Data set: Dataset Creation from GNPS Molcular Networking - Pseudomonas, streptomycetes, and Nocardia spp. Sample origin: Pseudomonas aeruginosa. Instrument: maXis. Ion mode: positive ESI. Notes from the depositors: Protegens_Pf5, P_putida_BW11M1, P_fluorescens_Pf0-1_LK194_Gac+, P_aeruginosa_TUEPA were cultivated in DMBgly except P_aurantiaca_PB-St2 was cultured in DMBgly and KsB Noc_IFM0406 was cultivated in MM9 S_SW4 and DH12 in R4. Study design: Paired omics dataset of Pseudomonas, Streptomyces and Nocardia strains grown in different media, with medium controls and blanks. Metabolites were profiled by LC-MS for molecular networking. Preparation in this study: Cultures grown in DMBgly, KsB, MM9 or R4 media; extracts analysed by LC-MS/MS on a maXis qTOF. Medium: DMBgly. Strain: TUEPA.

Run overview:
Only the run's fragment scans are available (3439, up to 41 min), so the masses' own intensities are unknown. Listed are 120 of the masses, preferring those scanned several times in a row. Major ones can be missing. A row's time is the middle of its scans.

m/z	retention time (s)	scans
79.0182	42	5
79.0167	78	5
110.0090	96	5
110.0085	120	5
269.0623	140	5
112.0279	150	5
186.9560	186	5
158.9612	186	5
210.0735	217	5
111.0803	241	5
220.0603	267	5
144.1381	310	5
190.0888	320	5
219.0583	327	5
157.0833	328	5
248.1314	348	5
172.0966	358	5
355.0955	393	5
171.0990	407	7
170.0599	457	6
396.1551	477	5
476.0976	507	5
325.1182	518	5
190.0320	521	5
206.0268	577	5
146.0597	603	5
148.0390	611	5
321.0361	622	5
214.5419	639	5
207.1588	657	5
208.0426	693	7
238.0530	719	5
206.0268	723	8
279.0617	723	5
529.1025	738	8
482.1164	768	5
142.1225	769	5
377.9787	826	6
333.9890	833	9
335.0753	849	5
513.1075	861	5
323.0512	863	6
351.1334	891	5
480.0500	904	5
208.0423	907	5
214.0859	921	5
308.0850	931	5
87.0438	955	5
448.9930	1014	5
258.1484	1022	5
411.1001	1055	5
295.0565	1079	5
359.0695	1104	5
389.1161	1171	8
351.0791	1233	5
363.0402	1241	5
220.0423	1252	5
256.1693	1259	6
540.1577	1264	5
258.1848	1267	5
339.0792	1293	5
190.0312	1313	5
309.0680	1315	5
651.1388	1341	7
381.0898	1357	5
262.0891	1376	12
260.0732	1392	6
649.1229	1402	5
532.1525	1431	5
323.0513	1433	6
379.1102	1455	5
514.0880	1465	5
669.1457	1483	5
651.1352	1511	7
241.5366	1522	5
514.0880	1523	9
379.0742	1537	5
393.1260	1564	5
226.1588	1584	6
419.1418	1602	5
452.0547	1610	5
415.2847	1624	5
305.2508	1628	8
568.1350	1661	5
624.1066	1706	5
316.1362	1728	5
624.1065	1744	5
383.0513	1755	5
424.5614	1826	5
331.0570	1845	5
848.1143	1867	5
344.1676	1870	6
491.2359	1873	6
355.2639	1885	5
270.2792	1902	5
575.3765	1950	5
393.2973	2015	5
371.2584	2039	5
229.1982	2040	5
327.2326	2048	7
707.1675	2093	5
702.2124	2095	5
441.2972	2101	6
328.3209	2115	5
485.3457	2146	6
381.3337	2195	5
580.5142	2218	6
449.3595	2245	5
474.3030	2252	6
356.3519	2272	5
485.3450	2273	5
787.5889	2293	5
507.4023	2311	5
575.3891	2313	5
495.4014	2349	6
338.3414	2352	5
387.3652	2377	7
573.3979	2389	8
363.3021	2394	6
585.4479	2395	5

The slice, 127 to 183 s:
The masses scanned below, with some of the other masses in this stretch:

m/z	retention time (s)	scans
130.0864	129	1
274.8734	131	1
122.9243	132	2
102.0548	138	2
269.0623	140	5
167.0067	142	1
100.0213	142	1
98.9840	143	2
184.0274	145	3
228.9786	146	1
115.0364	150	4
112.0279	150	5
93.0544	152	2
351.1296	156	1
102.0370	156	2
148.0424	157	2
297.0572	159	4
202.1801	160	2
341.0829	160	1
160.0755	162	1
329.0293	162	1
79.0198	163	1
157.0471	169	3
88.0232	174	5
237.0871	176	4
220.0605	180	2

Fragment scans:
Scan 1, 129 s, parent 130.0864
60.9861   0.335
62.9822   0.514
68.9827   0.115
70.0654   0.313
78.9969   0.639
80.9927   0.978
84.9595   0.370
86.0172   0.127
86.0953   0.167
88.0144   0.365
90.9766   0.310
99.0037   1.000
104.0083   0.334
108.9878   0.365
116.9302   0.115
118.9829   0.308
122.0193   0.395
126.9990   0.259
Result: Tentative composition C6H12NO2+. Some main peaks are unassigned, so the spectrum may be mixed.

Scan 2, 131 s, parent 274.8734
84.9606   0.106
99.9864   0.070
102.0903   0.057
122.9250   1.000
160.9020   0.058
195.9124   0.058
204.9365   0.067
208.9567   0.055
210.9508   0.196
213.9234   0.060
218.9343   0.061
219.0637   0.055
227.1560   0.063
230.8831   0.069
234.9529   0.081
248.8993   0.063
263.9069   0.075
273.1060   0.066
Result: Reads as inorganic or metal-containing ion. Estimated probability 0.65.

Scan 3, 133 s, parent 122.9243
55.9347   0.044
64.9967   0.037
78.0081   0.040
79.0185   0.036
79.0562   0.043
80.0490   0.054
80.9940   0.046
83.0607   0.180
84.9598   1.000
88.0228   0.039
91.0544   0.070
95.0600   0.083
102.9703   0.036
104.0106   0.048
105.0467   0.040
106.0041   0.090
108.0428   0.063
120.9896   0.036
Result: No confident match or formula.

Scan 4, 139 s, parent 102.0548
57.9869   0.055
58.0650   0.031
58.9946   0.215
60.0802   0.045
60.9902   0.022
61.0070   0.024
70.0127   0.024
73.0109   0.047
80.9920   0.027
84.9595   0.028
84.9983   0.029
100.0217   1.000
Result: Tentative composition C4H8NO2+. A better scan would help confirm this. Some main peaks are unassigned, so the spectrum may be mixed.

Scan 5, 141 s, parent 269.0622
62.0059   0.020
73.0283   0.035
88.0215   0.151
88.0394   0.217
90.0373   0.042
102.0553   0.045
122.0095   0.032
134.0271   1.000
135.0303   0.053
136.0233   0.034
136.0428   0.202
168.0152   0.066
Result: Tentatively CNC(CSSCC(NC)C(=O)O)C(=O)O (C8H16N2O4S2, [M+H]+). Estimated probability 0.64. Class: Carboxylic acids and derivatives.
Candidates for C8H16N2O4S2 [M+H]+, with the chance of each: CNC(CSSCC(NC)C(=O)O)C(=O)O, p=0.64; none of these, p=0.36
Peak assignments: 88.0215 C3H6NS+; 88.0394 C3H6NO2+; 90.0373 C3H8NS+; 102.0553 C4H8NO2+; 134.0271 C4H8NO2S+; 136.0428 C4H10NO2S+; 168.0152 C4H10NO2S2+

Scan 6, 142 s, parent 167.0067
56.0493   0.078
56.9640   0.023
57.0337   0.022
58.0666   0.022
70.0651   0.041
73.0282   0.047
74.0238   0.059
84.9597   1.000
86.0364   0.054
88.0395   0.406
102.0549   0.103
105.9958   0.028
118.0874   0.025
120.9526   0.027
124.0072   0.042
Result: Low-mass fragments fit 74.0238 C2H4NO2+.

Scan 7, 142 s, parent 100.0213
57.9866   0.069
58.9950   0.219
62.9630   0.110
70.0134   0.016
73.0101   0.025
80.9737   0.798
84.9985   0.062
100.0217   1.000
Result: Tentative composition C4H6NS+.

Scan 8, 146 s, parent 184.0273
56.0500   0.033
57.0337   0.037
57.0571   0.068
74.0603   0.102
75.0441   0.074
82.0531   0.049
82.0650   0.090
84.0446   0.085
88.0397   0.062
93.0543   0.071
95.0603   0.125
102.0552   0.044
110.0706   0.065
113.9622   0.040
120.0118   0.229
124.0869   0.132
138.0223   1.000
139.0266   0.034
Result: Likely formula C4H9NO5S ([M+H]+, ion C4H10NO5S+). Estimated probability 0.98. Class: Carboxylic acids and derivatives.
Peak assignments: 74.0603 C3H8NO+; 75.0441 C3H7O2+; 84.0446 C4H6NO+; 88.0397 C3H6NO2+ (loss of CH4O3S); 93.0543 C3H9O3+ (loss of CHNO2S); 102.0552 C4H8NO2+ (loss of H2O3S); 120.0118 C3H6NO2S+ (loss of CH2O2 + H2O); 138.0223 C3H8NO3S+ (loss of CH2O2)

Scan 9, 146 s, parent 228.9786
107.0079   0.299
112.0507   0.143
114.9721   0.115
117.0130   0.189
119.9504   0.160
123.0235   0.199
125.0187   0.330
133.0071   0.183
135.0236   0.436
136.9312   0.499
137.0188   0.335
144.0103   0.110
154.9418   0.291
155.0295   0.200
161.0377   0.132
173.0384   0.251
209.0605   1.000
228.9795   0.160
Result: No confident match or formula.

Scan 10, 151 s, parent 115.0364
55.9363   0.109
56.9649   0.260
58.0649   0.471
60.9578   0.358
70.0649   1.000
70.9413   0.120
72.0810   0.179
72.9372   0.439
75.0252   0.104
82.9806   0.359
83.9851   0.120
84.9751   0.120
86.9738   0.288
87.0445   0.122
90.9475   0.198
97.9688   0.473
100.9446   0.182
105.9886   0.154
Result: Not annotated.

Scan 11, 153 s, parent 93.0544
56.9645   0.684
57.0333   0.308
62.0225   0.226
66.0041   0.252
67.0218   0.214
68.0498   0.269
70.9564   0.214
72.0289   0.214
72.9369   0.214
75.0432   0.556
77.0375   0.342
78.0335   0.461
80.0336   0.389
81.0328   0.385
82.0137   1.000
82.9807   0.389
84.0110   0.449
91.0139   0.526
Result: Likely formula C3H8O3 ([M+H]+, ion C3H9O3+). Some main peaks are unassigned, so the spectrum may be mixed.

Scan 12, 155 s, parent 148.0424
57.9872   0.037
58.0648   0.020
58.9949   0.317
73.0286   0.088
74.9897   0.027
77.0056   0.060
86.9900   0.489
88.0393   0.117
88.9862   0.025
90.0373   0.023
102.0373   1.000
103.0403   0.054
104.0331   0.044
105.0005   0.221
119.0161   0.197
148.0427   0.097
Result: Likely formula C5H9NO2S ([M+H]+, ion C5H10NO2S+). Estimated probability 0.99. Class: Carboxylic acids and derivatives.
Peak assignments: 58.9949 C2H3S+ (loss of C3H7NO2); 73.0286 C3H5O2+ (loss of C2H5NS); 77.0056 C2H5OS+ (loss of C3H5NO); 86.9900 C3H3OS+ (loss of C2H7NO); 88.0393 C3H6NO2+ (loss of C2H4S); 102.0373 C4H8NS+ (loss of CH2O2); 105.0005 C3H5O2S+ (loss of C2H5N); 119.0161 C4H7O2S+ (loss of CH3N); 148.0427 C5H10NO2S+ (precursor)

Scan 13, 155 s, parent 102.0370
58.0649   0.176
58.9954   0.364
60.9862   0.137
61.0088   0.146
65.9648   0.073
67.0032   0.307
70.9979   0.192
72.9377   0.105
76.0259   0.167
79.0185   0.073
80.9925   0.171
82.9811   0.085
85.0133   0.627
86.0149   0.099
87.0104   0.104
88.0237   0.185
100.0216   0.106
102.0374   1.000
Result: Tentative composition C4H8NS+.

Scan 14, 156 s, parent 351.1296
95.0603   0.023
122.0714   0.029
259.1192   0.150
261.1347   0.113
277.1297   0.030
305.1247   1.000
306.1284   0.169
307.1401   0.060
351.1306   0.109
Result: Likely formula C15H18N4O6 ([M+H]+, ion C15H19N4O6+). Estimated probability 0.97. Class: Carboxylic acids and derivatives.
Peak assignments: 259.1192 C13H15N4O2+ (loss of C2H4O4); 261.1347 C13H17N4O2+ (loss of C2H2O4); 305.1247 C14H17N4O4+ (loss of CH2O2); 307.1401 C14H19N4O4+ (loss of CO2); 351.1306 C15H19N4O6+ (precursor)

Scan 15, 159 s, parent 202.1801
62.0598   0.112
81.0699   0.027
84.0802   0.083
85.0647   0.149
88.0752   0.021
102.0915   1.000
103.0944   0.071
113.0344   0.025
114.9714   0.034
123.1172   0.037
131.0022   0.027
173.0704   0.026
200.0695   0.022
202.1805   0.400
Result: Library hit: 4-Hydroxy-1-(2-hydroxyethyl)-2,2,6,6-tetramethylpiperidine; C11H23NO2; [M+H]+; CC1(C)CC(O)CC(C)(C)N1CCO.
Peak assignments: 62.0598 C2H8NO+; 81.0699 C6H9+; 84.0802 C5H10N+ tetrahydropyridinium (piperidine type); 85.0647 C5H9O+; 88.0752 C4H10NO+; 102.0915 C5H12NO+; 123.1172 C9H15+; 202.1805 C11H24NO2+ (precursor)

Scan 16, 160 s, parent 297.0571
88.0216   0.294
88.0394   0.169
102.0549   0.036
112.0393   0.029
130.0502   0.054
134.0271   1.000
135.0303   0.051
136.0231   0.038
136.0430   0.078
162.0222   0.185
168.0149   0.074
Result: Likely formula C9H16N2O5S2 ([M+H]+, ion C9H17N2O5S2+). Estimated probability 0.99. Class: Carboxylic acids and derivatives.
Candidates for C9H16N2O5S2 [M+H]+, with the chance of each: CNC(CSSCC(C(=O)O)N(C)C=O)C(=O)O (in silico), p=0.15; none of these, p=0.85
Peak assignments: 88.0216 C3H6NS+; 88.0394 C3H6NO2+; 130.0502 C5H8NO3+; 134.0271 C4H8NO2S+; 136.0430 C4H10NO2S+; 162.0222 C5H8NO3S+; 168.0149 C4H10NO2S2+

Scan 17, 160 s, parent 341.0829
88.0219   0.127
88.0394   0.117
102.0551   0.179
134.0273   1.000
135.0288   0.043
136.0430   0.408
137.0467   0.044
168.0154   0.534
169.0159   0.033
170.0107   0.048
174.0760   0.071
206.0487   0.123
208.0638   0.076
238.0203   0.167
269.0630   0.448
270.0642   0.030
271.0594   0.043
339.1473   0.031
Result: Tentative composition C11H21N2O6S2+. Estimated probability 0.68. Class: Carboxylic acids and derivatives.
Peak assignments: 88.0219 C3H6NS+; 88.0394 C3H6NO2+; 102.0551 C4H8NO2+; 134.0273 C4H8NO2S+; 136.0430 C4H10NO2S+; 168.0154 C4H10NO2S2+; 174.0760 C7H12NO4+; 206.0487 C7H12NO4S+; 208.0638 C7H14NO4S+; 238.0203 C7H12NO4S2+; 269.0630 C8H17N2O4S2+ (loss of C3H4O2)

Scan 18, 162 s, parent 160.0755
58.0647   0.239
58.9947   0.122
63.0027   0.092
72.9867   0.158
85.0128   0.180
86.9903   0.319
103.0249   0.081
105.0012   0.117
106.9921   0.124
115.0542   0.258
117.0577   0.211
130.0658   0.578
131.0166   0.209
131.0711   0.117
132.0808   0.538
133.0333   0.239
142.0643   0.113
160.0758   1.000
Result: Ion formula C10H10NO+; adduct and structure open.

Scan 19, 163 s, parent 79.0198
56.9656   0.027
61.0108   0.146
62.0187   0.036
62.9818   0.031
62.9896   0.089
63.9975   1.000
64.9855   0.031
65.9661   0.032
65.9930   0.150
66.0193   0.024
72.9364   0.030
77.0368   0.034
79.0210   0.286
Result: Ion formula C2H7OS+; adduct and structure open. Estimated probability 0.91.
Candidates for C2H6OS [M+H]+, with the chance of each: Dimethyl sulfoxide, C[S+](C)[O-], p=0.18; 2-Mercaptoethanol, OCCS, p=0.07; methylsulfanyloxymethane, COSC, p=0.04; C=S(C)O, p=0.04; 1-sulfanylethanol, CC(O)S, p=0.04; none of these, p=0.63
Peak assignments: 61.0108 C2H5S+ (loss of H2O); 62.9896 CH3OS+ (loss of CH4); 79.0210 C2H7OS+ (precursor)

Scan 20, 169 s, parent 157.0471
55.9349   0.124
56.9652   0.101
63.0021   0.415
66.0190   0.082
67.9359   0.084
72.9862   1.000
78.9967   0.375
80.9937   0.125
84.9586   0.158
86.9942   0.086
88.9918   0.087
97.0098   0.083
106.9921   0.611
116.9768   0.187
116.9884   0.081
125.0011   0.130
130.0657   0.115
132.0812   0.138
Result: Unassigned.

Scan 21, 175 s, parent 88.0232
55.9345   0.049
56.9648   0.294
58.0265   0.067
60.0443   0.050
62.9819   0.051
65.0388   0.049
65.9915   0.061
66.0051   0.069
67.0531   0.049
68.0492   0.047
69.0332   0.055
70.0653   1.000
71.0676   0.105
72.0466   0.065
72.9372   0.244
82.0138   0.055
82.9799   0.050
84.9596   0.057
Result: Not annotated.

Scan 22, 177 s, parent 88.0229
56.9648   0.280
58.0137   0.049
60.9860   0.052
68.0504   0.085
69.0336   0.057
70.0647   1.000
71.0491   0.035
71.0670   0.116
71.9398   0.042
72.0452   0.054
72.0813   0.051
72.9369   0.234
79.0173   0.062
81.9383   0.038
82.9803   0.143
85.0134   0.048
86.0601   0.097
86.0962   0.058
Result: No confident match or formula.

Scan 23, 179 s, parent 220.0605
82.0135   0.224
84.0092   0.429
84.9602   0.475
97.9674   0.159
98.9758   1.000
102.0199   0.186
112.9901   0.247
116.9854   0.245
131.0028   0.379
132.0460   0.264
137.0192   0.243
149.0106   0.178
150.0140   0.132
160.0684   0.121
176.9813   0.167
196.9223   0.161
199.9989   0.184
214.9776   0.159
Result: Tentative composition C11H10NO4+. This ion alone may not settle the call. Some main peaks are unassigned, so the spectrum may be mixed.

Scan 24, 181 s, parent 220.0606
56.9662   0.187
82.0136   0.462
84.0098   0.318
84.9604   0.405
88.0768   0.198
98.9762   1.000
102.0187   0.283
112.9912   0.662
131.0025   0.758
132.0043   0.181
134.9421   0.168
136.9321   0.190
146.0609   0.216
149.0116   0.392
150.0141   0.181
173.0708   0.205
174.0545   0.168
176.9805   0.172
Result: Mass differences fit CH2O2 to 174.0545, C2H2O3 to 146.0609. Low-mass fragments fit 102.0187 C3H4NO3+.

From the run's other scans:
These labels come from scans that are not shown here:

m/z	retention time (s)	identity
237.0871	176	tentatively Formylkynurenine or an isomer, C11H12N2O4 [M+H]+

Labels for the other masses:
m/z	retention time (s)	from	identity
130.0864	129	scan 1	tentatively C6H12NO2+ (the spectrum may be mixed)
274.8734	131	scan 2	probably an inorganic or metal-containing ion
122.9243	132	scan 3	not assigned
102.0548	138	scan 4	tentatively C4H8NO2+ (the spectrum may be mixed)
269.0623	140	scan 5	tentatively CNC(CSSCC(NC)C(=O)O)C(=O)O, C8H16N2O4S2 [M+H]+
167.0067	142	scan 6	not assigned
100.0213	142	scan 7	tentatively C4H6NS+
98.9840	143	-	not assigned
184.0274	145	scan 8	probably C4H9NO5S [M+H]+
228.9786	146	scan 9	not assigned
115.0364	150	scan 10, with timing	probably [M+Na]+ of the molecule that gives 93.0544 (C3H8O3)
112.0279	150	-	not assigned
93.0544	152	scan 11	probably C3H8O3 [M+H]+ (the spectrum may be mixed)
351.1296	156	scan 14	probably C15H18N4O6 [M+H]+
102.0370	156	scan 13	tentatively C4H8NS+
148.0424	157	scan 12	probably C5H9NO2S [M+H]+
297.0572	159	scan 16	probably C9H16N2O5S2 [M+H]+
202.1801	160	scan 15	putatively 4-Hydroxy-1-(2-hydroxyethyl)-2,2,6,6-tetramethylpiperidine, C11H23NO2 [M+H]+, usually a lab contaminant
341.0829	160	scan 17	tentatively C11H21N2O6S2+
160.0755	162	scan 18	probably C10H10NO+
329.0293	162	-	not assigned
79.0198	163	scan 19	C2H7OS+
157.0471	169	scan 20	not assigned
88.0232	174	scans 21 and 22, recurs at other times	not assigned (perhaps background, or a peak's tail)
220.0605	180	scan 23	tentatively C11H10NO4+ (the spectrum may be mixed)

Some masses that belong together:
- At 152 s, 2 masses probably come from one molecule, C3H8O3: 93.0544 [M+H]+ and 115.0364 [M+Na]+.